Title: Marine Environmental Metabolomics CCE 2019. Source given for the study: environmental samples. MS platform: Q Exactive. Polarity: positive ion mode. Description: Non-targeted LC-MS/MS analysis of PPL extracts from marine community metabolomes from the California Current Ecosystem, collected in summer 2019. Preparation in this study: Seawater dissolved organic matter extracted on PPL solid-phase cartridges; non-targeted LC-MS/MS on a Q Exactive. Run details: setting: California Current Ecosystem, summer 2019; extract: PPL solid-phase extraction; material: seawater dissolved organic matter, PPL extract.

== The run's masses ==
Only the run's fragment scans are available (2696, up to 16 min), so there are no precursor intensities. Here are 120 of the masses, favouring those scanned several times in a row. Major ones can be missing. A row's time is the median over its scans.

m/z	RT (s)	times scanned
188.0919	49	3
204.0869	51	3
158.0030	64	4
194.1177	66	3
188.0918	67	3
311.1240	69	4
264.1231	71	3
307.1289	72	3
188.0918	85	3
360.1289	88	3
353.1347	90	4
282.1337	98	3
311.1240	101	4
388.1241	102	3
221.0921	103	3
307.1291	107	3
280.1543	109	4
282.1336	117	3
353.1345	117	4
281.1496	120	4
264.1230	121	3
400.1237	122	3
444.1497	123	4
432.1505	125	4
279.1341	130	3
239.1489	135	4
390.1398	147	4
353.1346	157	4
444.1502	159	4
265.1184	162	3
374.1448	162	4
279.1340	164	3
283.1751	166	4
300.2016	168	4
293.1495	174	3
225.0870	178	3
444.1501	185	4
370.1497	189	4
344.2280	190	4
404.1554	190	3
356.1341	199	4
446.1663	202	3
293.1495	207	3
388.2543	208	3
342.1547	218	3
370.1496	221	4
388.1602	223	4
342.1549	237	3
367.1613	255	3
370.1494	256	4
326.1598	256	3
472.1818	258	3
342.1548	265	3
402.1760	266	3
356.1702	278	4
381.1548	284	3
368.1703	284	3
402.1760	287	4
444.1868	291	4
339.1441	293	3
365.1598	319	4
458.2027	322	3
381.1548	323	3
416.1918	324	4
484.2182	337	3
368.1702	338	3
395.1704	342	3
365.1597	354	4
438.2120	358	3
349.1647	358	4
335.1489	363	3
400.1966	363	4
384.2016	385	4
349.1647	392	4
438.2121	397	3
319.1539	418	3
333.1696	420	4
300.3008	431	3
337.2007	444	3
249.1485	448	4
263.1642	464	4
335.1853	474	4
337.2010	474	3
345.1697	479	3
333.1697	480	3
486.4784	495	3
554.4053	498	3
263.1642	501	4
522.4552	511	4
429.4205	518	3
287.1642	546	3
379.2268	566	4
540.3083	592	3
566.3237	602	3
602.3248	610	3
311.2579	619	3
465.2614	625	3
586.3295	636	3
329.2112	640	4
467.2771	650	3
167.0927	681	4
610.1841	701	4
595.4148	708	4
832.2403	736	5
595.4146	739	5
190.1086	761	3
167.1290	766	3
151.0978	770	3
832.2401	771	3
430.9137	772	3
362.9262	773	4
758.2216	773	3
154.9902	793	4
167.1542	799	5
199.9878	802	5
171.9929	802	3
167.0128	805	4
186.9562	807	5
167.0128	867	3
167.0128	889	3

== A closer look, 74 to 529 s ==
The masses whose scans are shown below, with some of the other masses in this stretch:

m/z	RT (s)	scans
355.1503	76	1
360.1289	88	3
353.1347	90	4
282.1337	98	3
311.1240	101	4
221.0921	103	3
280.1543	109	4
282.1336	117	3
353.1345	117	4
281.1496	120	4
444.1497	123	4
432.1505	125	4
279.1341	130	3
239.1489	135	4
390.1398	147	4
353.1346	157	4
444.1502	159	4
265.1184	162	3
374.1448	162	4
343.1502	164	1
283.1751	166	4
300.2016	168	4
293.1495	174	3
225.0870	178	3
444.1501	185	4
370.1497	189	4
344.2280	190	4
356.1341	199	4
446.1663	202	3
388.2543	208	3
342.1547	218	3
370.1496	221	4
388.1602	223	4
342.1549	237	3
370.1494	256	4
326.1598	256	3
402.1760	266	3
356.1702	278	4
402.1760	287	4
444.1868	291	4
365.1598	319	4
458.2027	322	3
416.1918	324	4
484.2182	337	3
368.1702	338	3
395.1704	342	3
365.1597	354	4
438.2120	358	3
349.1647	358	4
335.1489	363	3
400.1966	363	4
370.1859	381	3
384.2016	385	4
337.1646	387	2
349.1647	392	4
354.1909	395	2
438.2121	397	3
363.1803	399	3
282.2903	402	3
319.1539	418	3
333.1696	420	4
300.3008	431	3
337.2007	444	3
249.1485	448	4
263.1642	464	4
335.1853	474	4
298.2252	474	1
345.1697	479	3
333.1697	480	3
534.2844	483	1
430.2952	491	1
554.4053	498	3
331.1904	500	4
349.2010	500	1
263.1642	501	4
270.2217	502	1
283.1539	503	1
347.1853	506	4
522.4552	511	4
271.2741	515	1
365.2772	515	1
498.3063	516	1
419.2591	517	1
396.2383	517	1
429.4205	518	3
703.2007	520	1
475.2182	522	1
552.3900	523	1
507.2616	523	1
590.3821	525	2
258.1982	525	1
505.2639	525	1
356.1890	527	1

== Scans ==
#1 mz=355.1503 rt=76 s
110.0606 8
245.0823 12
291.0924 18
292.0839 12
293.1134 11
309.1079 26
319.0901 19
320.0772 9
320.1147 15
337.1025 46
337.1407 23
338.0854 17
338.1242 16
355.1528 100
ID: Tentative composition C16H23N2O7+. Another ion of the same compound would help confirm this.
Annotated peaks:
  m/z 110.0606 C6H8NO+
  m/z 245.0823 C14H13O4+
  m/z 293.1134 C14H17N2O5+ (loss of C2H6O2)
  m/z 320.1147 C16H18NO6+ (loss of H2O + NH3)
  m/z 337.1407 C16H21N2O6+ (loss of H2O)
  m/z 338.1242 C16H20NO7+ (loss of NH3)
  m/z 355.1528 C16H23N2O7+ precursor

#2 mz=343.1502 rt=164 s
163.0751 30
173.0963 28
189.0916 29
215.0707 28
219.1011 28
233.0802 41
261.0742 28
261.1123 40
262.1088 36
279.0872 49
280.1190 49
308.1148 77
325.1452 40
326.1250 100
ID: Tentative composition C15H23N2O7+.
Annotated peaks:
  m/z 163.0751 C10H11O2+ (loss of C5H12N2O5)
  m/z 173.0963 C12H13O+ (loss of C3H10N2O6)
  m/z 189.0916 C12H13O2+ (loss of C3H10N2O5)
  m/z 215.0707 C13H11O3+
  m/z 262.1088 C14H16NO4+
  m/z 279.0872 C14H15O6+
  m/z 280.1190 C14H18NO5+ (loss of CH5NO2)
  m/z 308.1148 C15H18NO6+ (loss of H2O + NH3)
  m/z 326.1250 C15H20NO7+ (loss of NH3)

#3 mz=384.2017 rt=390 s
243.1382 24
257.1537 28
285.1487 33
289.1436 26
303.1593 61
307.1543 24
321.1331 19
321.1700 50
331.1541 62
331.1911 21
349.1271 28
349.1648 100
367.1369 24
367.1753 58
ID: Likely formula C19H26O7 ([M+NH4]+, ion C19H30NO7+).
Annotated peaks:
  m/z 243.1382 C16H19O2+
  m/z 257.1537 C17H21O2+
  m/z 285.1487 C18H21O3+
  m/z 289.1436 C17H21O4+
  m/z 303.1593 C18H23O4+
  m/z 307.1543 C17H23O5+ (loss of C2H7NO2)
  m/z 321.1700 C18H25O5+ (loss of CH5NO2)
  m/z 349.1648 C19H25O6+ (loss of H2O + NH3)

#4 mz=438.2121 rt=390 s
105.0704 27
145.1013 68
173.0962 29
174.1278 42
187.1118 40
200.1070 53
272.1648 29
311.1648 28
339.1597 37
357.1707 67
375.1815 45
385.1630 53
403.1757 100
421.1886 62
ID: Composition C22H32NO8+; not identified further.
Annotated peaks:
  m/z 105.0704 C8H9+
  m/z 173.0962 C12H13O+
  m/z 174.1278 C12H16N+
  m/z 187.1118 C13H15O+
  m/z 200.1070 C13H14NO+
  m/z 272.1648 C17H22NO2+ (loss of C5H10O6)
  m/z 311.1648 C20H23O3+
  m/z 339.1597 C21H23O4+
  m/z 357.1707 C21H25O5+
  m/z 375.1815 C21H27O6+ (loss of CH5NO2)
  m/z 403.1757 C22H27O7+ (loss of H2O + NH3)

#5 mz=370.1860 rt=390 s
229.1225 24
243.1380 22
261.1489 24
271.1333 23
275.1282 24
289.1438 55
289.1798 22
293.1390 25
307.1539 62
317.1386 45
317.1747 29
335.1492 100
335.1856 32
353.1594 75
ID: Likely formula C18H24O7 ([M+NH4]+, ion C18H28NO7+).
Annotated peaks:
  m/z 229.1225 C15H17O2+
  m/z 243.1380 C16H19O2+
  m/z 261.1489 C16H21O3+ (loss of C2H7NO4)
  m/z 271.1333 C17H19O3+
  m/z 275.1282 C16H19O4+
  m/z 289.1438 C17H21O4+
  m/z 293.1390 C16H21O5+ (loss of C2H7NO2)
  m/z 317.1386 C18H21O5+ (loss of 2 H2O + NH3)
  m/z 335.1492 C18H23O6+ (loss of H2O + NH3)

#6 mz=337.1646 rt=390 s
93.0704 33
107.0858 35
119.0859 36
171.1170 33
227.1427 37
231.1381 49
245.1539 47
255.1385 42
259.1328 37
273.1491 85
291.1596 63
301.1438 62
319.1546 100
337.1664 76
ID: Composition C18H25O6+; not identified further.
Annotated peaks:
  m/z 93.0704 C7H9+
  m/z 107.0858 C8H11+
  m/z 119.0859 C9H11+
  m/z 171.1170 C13H15+ (loss of C5H10O6)
  m/z 231.1381 C15H19O2+ (loss of C3H6O4)
  m/z 245.1539 C16H21O2+ (loss of C2H4O4)
  m/z 255.1385 C17H19O2+
  m/z 273.1491 C17H21O3+ (loss of CH2O2 + H2O)
  m/z 291.1596 C17H23O4+ (loss of CH2O2)
  m/z 301.1438 C18H21O4+ (loss of 2 H2O)
  m/z 319.1546 C18H23O5+ (loss of H2O)
  m/z 337.1664 C18H25O6+ precursor

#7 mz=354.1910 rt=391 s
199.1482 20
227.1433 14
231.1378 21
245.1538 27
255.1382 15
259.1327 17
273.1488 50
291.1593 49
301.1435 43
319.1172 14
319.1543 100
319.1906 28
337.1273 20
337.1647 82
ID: Likely formula C18H24O6 ([M+NH4]+, ion C18H28NO6+).
Annotated peaks:
  m/z 199.1482 C15H19+ (loss of C3H9NO6)
  m/z 227.1433 C16H19O+
  m/z 245.1538 C16H21O2+ (loss of C2H7NO4)
  m/z 255.1382 C17H19O2+
  m/z 273.1488 C17H21O3+
  m/z 291.1593 C17H23O4+ (loss of CH5NO2)
  m/z 319.1543 C18H23O5+ (loss of H2O + NH3)

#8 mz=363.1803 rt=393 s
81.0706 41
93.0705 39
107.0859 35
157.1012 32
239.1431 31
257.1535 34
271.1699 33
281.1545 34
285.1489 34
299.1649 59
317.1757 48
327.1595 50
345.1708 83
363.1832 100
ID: Composition C20H27O6+; not identified further.
Annotated peaks:
  m/z 81.0706 C6H9+
  m/z 93.0705 C7H9+
  m/z 107.0859 C8H11+
  m/z 157.1012 C12H13+
  m/z 239.1431 C17H19O+ (loss of C3H8O5)
  m/z 271.1699 C18H23O2+ (loss of C2H4O4)
  m/z 281.1545 C19H21O2+
  m/z 285.1489 C18H21O3+ (loss of C2H6O3)
  m/z 299.1649 C19H23O3+ (loss of CH2O2 + H2O)
  m/z 317.1757 C19H25O4+ (loss of CH2O2)
  m/z 327.1595 C20H23O4+ (loss of 2 H2O)
  m/z 345.1708 C20H25O5+ (loss of H2O)
  m/z 363.1832 C20H27O6+ precursor

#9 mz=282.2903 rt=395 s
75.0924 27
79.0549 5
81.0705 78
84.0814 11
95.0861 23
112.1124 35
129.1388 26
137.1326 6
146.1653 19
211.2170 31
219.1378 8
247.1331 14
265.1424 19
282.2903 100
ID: Likely formula C17H35N3 ([M+H]+, ion C17H36N3+).
Annotated peaks:
  m/z 75.0924 C3H11N2+
  m/z 79.0549 C6H7+
  m/z 81.0705 C6H9+
  m/z 84.0814 C5H10N+ (loss of C12H26N2)
  m/z 95.0861 C7H11+ (loss of C10H25N3)
  m/z 112.1124 C7H14N+ (loss of C10H22N2)
  m/z 129.1388 C7H17N2+ (loss of C10H19N)
  m/z 137.1326 C10H17+ (loss of C7H19N3)
  m/z 146.1653 C7H20N3+ (loss of C10H16)
  m/z 211.2170 C13H27N2+ (loss of C4H9N)
  m/z 282.2903 C17H36N3+ precursor
Candidates for C17H35N3 [M+H]+, with the chance of each:
  0.08 CC(C)=CCCC(C)=CCNCCCNCCCCN (in silico)
  0.06 CC(C)=CCCC(C)=CCNCCCCNCCCN (in silico)
  0.86 none of these

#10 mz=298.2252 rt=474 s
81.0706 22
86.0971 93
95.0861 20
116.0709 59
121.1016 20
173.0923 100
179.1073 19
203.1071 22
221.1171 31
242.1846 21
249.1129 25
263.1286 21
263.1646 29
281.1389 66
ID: By mass alone: 95.0861 C7H11+, 86.0971 C5H12N+, 81.0706 C6H9+.

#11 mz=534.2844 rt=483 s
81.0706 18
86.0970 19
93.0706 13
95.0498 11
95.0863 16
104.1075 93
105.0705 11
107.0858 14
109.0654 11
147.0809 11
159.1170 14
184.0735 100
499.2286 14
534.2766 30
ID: Candidate ion formulas, none certain: C32H40NO6+ 0.74; C24H44N3O8S+ 0.16. Assuming C32H40NO6+: peaks explained: 159.1170 C12H15+, 147.0809 C10H11O+, 109.0654 C7H9O+, 107.0858 C8H11+, 105.0705 C8H9+, 104.1075 C5H14NO+, 95.0863 C7H11+, 95.0498 C6H7O+, 93.0706 C7H9+, 86.0970 C5H12N+, 81.0706 C6H9+.

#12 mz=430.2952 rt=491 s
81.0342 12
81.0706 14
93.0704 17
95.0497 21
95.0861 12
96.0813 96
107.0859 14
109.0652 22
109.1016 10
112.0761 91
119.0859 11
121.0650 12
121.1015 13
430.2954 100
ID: Composition C26H40NO4+; not identified further.
Annotated peaks:
  m/z 81.0342 C5H5O+
  m/z 81.0706 C6H9+
  m/z 93.0704 C7H9+
  m/z 95.0497 C6H7O+
  m/z 95.0861 C7H11+
  m/z 96.0813 C6H10N+
  m/z 107.0859 C8H11+
  m/z 109.0652 C7H9O+
  m/z 109.1016 C8H13+
  m/z 112.0761 C6H10NO+
  m/z 119.0859 C9H11+
  m/z 121.0650 C8H9O+
  m/z 430.2954 C26H40NO4+ precursor

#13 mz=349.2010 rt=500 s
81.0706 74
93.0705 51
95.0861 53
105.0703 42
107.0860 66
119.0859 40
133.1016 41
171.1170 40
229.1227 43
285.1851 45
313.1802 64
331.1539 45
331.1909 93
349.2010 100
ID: Likely formula C20H28O5 ([M+H]+, ion C20H29O5+).
Annotated peaks:
  m/z 81.0706 C6H9+
  m/z 93.0705 C7H9+
  m/z 95.0861 C7H11+
  m/z 105.0703 C8H9+
  m/z 107.0860 C8H11+
  m/z 119.0859 C9H11+
  m/z 171.1170 C13H15+ (loss of C7H14O5)
  m/z 229.1227 C15H17O2+ (loss of C5H12O3)
  m/z 285.1851 C19H25O2+ (loss of CH2O2 + H2O)
  m/z 313.1802 C20H25O3+ (loss of 2 H2O)
  m/z 331.1909 C20H27O4+ (loss of H2O)
  m/z 349.2010 C20H29O5+ precursor

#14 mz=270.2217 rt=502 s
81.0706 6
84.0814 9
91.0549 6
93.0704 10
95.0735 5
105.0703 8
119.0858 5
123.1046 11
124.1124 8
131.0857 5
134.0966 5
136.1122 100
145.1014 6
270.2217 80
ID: Composition C19H28N+; not identified further.
Annotated peaks:
  m/z 81.0706 C6H9+ (loss of C13H19N)
  m/z 84.0814 C5H10N+ (loss of C14H18)
  m/z 91.0549 C7H7+ (loss of C12H21N)
  m/z 93.0704 C7H9+ (loss of C12H19N)
  m/z 105.0703 C8H9+ (loss of C11H19N)
  m/z 119.0858 C9H11+ (loss of C10H17N)
  m/z 124.1124 C8H14N+ (loss of C11H14)
  m/z 131.0857 C10H11+ (loss of C9H17N)
  m/z 134.0966 C9H12N+ (loss of C10H16)
  m/z 136.1122 C9H14N+ (loss of C10H14)
  m/z 270.2217 C19H28N+ precursor

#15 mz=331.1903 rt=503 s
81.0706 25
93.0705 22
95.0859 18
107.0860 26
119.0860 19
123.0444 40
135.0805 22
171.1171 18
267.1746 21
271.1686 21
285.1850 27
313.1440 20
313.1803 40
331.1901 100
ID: Composition C20H27O4+; not identified further.
Annotated peaks:
  m/z 81.0706 C6H9+
  m/z 93.0705 C7H9+
  m/z 95.0859 C7H11+
  m/z 107.0860 C8H11+
  m/z 119.0860 C9H11+
  m/z 123.0444 C7H7O2+
  m/z 135.0805 C9H11O+ (loss of C11H16O3)
  m/z 171.1171 C13H15+ (loss of C7H12O4)
  m/z 267.1746 C19H23O+ (loss of CH2O2 + H2O)
  m/z 285.1850 C19H25O2+ (loss of CH2O2)
  m/z 313.1803 C20H25O3+ (loss of H2O)
  m/z 331.1901 C20H27O4+ precursor

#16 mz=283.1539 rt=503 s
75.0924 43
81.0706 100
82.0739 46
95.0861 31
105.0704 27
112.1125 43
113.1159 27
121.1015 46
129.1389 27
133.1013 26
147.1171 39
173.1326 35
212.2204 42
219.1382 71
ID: Likely formula C15H22O5 ([M+H]+, ion C15H23O5+).
Annotated peaks:
  m/z 81.0706 C6H9+
  m/z 95.0861 C7H11+ (loss of C8H12O5)
  m/z 105.0704 C8H9+ (loss of C7H14O5)
  m/z 147.1171 C11H15+ (loss of C4H8O5)
  m/z 173.1326 C13H17+ (loss of C2H6O5)
  m/z 219.1382 C14H19O2+ (loss of CH2O2 + H2O)

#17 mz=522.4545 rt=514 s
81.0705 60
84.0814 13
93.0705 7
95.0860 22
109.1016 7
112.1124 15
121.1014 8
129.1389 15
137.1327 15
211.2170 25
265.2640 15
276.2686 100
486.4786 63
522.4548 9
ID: Precursor loses HCl to 486.4786. By mass alone: 137.1327 C10H17+, 129.1389 C7H17N2+, 112.1124 C7H14N+, 109.1016 C8H13+, 95.0860 C7H11+, 93.0705 C7H9+, 84.0814 C5H10N+, 81.0705 C6H9+.

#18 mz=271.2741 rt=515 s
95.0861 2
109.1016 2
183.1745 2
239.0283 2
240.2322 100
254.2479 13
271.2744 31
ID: Tentatively N-[3-(methylamino)propyl]dodecanamide, CCCCCCCCCCCC(=O)NCCCNC or a related isomer (C16H34N2O, [M+H]+).
Annotated peaks:
  m/z 240.2322 C15H30NO+ (loss of CH5N)
  m/z 254.2479 C16H32NO+ (loss of NH3)
  m/z 271.2744 C16H35N2O+ precursor

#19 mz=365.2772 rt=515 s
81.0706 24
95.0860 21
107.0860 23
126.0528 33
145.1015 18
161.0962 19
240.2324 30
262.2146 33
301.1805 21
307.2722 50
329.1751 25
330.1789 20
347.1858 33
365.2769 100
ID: Tentatively Lauramidopropyl betaine, CCCCCCCCCCCC(=O)NCCC[N+](C)(C)CC(=O)[O-] or a related isomer (C19H38N2O3, [M+Na]+). A better scan would help confirm this.
Annotated peaks:
  m/z 81.0706 C6H9+
  m/z 95.0860 C7H11+
  m/z 107.0860 C8H11+
  m/z 126.0528 C4H9NNaO2+
  m/z 161.0962 C11H13O+
  m/z 240.2324 C15H30NO+ (loss of C4H8NNaO2)
  m/z 262.2146 C15H29NNaO+ (loss of C4H9NO2)
  m/z 307.2722 C17H36N2NaO+ (loss of C2H2O2)
  m/z 365.2769 C19H38N2NaO3+ precursor
Candidates for C19H38N2O3 [M+Na]+, with the chance of each:
  0.33 Lauramidopropyl betaine, CCCCCCCCCCCC(=O)NCCC[N+](C)(C)CC(=O)[O-]
  0.67 none of these

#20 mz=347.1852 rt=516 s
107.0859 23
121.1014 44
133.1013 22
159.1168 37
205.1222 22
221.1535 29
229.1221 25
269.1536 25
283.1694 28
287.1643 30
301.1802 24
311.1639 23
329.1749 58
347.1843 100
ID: Precursor loses H2O to 329.1749, CH2O2 to 301.1802, C2H4O2 to 287.1643, CH2O2 + H2O to 283.1694. By mass alone: 107.0859 C8H11+.

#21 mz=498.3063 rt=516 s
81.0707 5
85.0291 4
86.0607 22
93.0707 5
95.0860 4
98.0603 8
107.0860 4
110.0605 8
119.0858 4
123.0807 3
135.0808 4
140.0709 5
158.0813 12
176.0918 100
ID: Tentative composition C26H44NO8+.
Annotated peaks:
  m/z 81.0707 C6H9+
  m/z 86.0607 C4H8NO+
  m/z 93.0707 C7H9+
  m/z 98.0603 C5H8NO+
  m/z 110.0605 C6H8NO+
  m/z 119.0858 C9H11+
  m/z 135.0808 C9H11O+
  m/z 140.0709 C7H10NO2+
  m/z 158.0813 C7H12NO3+
  m/z 176.0918 C7H14NO4+

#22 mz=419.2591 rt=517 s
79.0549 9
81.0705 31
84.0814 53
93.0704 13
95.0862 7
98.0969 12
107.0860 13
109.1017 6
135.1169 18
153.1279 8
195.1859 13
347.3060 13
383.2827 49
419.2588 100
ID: Precursor loses HCl to 383.2827. By mass alone: 153.1279 C10H17O+, 135.1169 C10H15+, 109.1017 C8H13+, 107.0860 C8H11+, 98.0969 C6H12N+, 95.0862 C7H11+, 93.0704 C7H9+, 84.0814 C5H10N+, 81.0705 C6H9+, 79.0549 C6H7+.

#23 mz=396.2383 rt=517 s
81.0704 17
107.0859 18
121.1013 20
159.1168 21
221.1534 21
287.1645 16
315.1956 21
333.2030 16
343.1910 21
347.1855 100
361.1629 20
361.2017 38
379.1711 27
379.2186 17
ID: Likely formula C21H30O6 ([M+NH4]+, ion C21H34NO6+).
Annotated peaks:
  m/z 81.0704 C6H9+
  m/z 107.0859 C8H11+
  m/z 159.1168 C12H15+
  m/z 221.1534 C14H21O2+ (loss of C7H13NO4)
  m/z 287.1645 C18H23O3+
  m/z 343.1910 C21H27O4+ (loss of 2 H2O + NH3)
  m/z 361.2017 C21H29O5+ (loss of H2O + NH3)

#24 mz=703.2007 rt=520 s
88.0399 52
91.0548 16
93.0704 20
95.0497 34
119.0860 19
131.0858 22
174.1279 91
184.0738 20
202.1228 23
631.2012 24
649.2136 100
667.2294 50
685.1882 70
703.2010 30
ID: By mass alone: 174.1279 C12H16N+, 131.0858 C10H11+, 119.0860 C9H11+, 95.0497 C6H7O+, 93.0704 C7H9+, 91.0548 C7H7+, 88.0399 C3H6NO2+.

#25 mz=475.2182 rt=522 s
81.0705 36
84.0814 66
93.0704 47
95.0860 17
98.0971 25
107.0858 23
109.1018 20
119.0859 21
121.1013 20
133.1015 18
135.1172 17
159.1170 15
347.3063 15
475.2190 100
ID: By mass alone: 159.1170 C12H15+, 135.1172 C10H15+, 119.0859 C9H11+, 109.1018 C8H13+, 107.0858 C8H11+, 98.0971 C6H12N+, 95.0860 C7H11+, 93.0704 C7H9+, 84.0814 C5H10N+, 81.0705 C6H9+.

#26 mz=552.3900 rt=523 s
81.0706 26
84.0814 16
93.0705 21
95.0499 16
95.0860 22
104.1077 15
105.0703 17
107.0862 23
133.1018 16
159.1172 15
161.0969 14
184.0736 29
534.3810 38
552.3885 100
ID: Precursor loses H2O to 534.3810. By mass alone: 159.1172 C12H15+, 107.0862 C8H11+, 105.0703 C8H9+, 104.1077 C5H14NO+, 95.0860 C7H11+, 95.0499 C6H7O+, 93.0705 C7H9+, 84.0814 C5H10N+, 81.0706 C6H9+.

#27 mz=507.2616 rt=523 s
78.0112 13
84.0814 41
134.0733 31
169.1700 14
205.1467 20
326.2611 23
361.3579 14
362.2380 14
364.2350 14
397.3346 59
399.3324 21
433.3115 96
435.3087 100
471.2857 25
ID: Precursor loses HCl to 471.2857. By mass alone: 84.0814 C5H10N+.

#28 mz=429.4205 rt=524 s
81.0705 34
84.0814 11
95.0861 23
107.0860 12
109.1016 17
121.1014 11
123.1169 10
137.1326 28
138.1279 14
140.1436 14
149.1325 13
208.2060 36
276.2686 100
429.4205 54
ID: Tentatively CC(C)=CCNCCCCN(CC=C(C)C)CC1C(C)=CCC2C(C)(C)CCCC12C or a related isomer (C29H52N2, [M+H]+).
Annotated peaks:
  m/z 81.0705 C6H9+
  m/z 84.0814 C5H10N+
  m/z 95.0861 C7H11+
  m/z 107.0860 C8H11+
  m/z 109.1016 C8H13+
  m/z 123.1169 C9H15+
  m/z 137.1326 C10H17+
  m/z 138.1279 C9H16N+
  m/z 140.1436 C9H18N+
  m/z 149.1325 C11H17+
  m/z 208.2060 C14H26N+
  m/z 276.2686 C19H34N+ (loss of C10H19N)
  m/z 429.4205 C29H53N2+ precursor
Candidates for C29H52N2 [M+H]+, with the chance of each:
  0.19 CC(C)=CCNCCCCN(CC=C(C)C)CC1C(C)=CCC2C(C)(C)CCCC12C
  0.10 CC(C)=CCCC(C)=CCCC(C)=CCNCCCCNCC=C(C)CCC=C(C)C (in silico)
  0.71 none of these

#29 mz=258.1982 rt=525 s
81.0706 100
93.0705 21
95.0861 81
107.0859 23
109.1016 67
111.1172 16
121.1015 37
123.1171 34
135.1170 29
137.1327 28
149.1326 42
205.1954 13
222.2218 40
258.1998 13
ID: Precursor loses HCl to 222.2218. By mass alone: 149.1326 C11H17+, 137.1327 C10H17+, 135.1170 C10H15+, 123.1171 C9H15+, 111.1172 C8H15+, 109.1016 C8H13+, 107.0859 C8H11+, 95.0861 C7H11+, 93.0705 C7H9+, 81.0706 C6H9+.

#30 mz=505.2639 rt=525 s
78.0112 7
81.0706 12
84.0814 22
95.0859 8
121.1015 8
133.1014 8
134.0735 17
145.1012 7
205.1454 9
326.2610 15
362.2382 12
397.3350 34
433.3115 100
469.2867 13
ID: By mass alone: 95.0859 C7H11+, 84.0814 C5H10N+, 81.0706 C6H9+.

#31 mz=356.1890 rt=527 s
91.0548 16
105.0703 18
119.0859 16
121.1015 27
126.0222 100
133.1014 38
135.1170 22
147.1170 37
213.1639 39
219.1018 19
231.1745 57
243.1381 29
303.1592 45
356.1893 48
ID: Tentatively the lipid FA 16:4 amide of taurine (C18H29NO4S, [M+H]+).
Annotated peaks:
  m/z 91.0548 C7H7+
  m/z 105.0703 C8H9+
  m/z 119.0859 C9H11+
  m/z 126.0222 C2H8NO3S+
  m/z 135.1170 C10H15+
  m/z 147.1170 C11H15+
  m/z 213.1639 C16H21+
  m/z 219.1018 C13H15O3+
  m/z 231.1745 C16H23O+ (loss of C2H7NO3S)
  m/z 243.1381 C16H19O2+
  m/z 356.1893 C18H30NO4S+ precursor

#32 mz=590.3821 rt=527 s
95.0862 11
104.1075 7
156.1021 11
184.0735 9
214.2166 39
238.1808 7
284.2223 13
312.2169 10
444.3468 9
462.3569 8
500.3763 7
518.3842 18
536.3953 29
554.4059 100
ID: Tentative composition C30H57NO8P+. This spectrum alone may not be enough to confirm it. Some main peaks are unassigned, so the spectrum may be mixed.

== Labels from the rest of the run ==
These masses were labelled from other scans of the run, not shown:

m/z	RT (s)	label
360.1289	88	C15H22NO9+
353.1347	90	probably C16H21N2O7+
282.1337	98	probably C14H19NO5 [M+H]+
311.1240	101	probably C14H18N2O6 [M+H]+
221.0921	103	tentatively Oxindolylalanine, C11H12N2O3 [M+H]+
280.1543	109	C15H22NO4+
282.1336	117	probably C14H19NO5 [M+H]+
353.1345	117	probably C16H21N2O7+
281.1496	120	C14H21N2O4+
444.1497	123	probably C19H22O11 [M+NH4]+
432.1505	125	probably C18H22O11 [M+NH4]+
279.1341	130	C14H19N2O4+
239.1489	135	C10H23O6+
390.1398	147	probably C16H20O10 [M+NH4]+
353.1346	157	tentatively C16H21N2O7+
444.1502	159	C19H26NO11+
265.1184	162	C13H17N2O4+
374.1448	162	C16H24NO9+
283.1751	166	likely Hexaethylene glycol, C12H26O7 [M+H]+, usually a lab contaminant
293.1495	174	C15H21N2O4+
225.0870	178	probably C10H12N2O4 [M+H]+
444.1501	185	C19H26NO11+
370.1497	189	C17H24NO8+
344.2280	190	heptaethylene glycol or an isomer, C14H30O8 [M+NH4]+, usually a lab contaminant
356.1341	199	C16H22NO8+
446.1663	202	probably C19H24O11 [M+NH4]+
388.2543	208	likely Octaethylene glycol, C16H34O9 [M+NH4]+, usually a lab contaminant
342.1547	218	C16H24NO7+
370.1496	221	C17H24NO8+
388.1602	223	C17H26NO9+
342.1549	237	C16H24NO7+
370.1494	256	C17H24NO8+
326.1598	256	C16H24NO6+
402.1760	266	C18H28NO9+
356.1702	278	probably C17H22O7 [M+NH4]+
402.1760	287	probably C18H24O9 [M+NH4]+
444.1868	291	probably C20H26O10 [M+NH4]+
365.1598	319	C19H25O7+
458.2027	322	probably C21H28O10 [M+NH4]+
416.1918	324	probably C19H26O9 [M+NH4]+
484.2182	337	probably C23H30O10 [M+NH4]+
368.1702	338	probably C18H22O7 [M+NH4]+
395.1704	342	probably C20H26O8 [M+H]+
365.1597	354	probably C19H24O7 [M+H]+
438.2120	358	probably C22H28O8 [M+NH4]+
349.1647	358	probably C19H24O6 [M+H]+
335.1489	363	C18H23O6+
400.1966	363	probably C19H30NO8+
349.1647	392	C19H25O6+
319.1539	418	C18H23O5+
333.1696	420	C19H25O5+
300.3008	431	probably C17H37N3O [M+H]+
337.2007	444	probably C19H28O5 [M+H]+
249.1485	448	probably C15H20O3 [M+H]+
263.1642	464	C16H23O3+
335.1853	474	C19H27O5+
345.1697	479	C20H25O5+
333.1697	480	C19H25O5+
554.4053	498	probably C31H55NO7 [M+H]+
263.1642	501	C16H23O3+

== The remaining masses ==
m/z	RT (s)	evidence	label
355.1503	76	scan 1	tentatively C16H23N2O7+
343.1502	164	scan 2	tentatively C15H23N2O7+
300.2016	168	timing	probably [M+NH4]+ of the molecule that gives 283.1751 (likely Hexaethylene glycol), usually a lab contaminant
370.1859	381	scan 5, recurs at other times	probably C18H24O7 [M+NH4]+ (perhaps background, or a peak's tail)
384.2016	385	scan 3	probably C19H26O7 [M+NH4]+
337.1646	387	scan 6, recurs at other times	C18H25O6+ (perhaps background, or a peak's tail)
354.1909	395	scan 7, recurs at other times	probably C18H24O6 [M+NH4]+ (perhaps background, or a peak's tail)
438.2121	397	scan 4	C22H32NO8+
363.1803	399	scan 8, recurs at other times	C20H27O6+ (perhaps background, or a peak's tail)
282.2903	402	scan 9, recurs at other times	probably C17H35N3 [M+H]+ (perhaps background, or a peak's tail)
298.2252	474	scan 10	not assigned
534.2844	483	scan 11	not assigned
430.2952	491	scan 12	C26H40NO4+
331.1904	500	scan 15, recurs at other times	C20H27O4+ (perhaps background, or a peak's tail)
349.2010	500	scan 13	probably C20H28O5 [M+H]+
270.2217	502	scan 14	C19H28N+
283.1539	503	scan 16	probably C15H22O5 [M+H]+
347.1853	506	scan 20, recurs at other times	not assigned (perhaps background, or a peak's tail)
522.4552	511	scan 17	not assigned
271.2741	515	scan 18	tentatively N-[3-(methylamino)propyl]dodecanamide or an isomer, C16H34N2O [M+H]+, usually a lab contaminant
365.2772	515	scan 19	tentatively Lauramidopropyl betaine or an isomer, C19H38N2O3 [M+Na]+, usually a lab contaminant
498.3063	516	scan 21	tentatively C26H44NO8+
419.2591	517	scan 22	not assigned
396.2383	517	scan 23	probably C21H30O6 [M+NH4]+
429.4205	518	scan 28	tentatively CC(C)=CCNCCCCN(CC=C(C)C)CC1C(C)=CCC2C(C)(C)CCCC12C or an isomer, C29H52N2 [M+H]+
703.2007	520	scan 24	not assigned
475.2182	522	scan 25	not assigned
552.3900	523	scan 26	not assigned
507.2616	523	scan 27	not assigned
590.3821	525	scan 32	tentatively C30H57NO8P+ (the spectrum may be mixed)
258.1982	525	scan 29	not assigned
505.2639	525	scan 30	not assigned
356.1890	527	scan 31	tentatively FA 16:4 amide of taurine, C18H29NO4S [M+H]+

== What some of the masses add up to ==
- At 166 s, 2 masses probably come from one molecule, likely Hexaethylene glycol (C12H26O7), usually a lab contaminant: 283.1751 [M+H]+ and 300.2016 [M+NH4]+.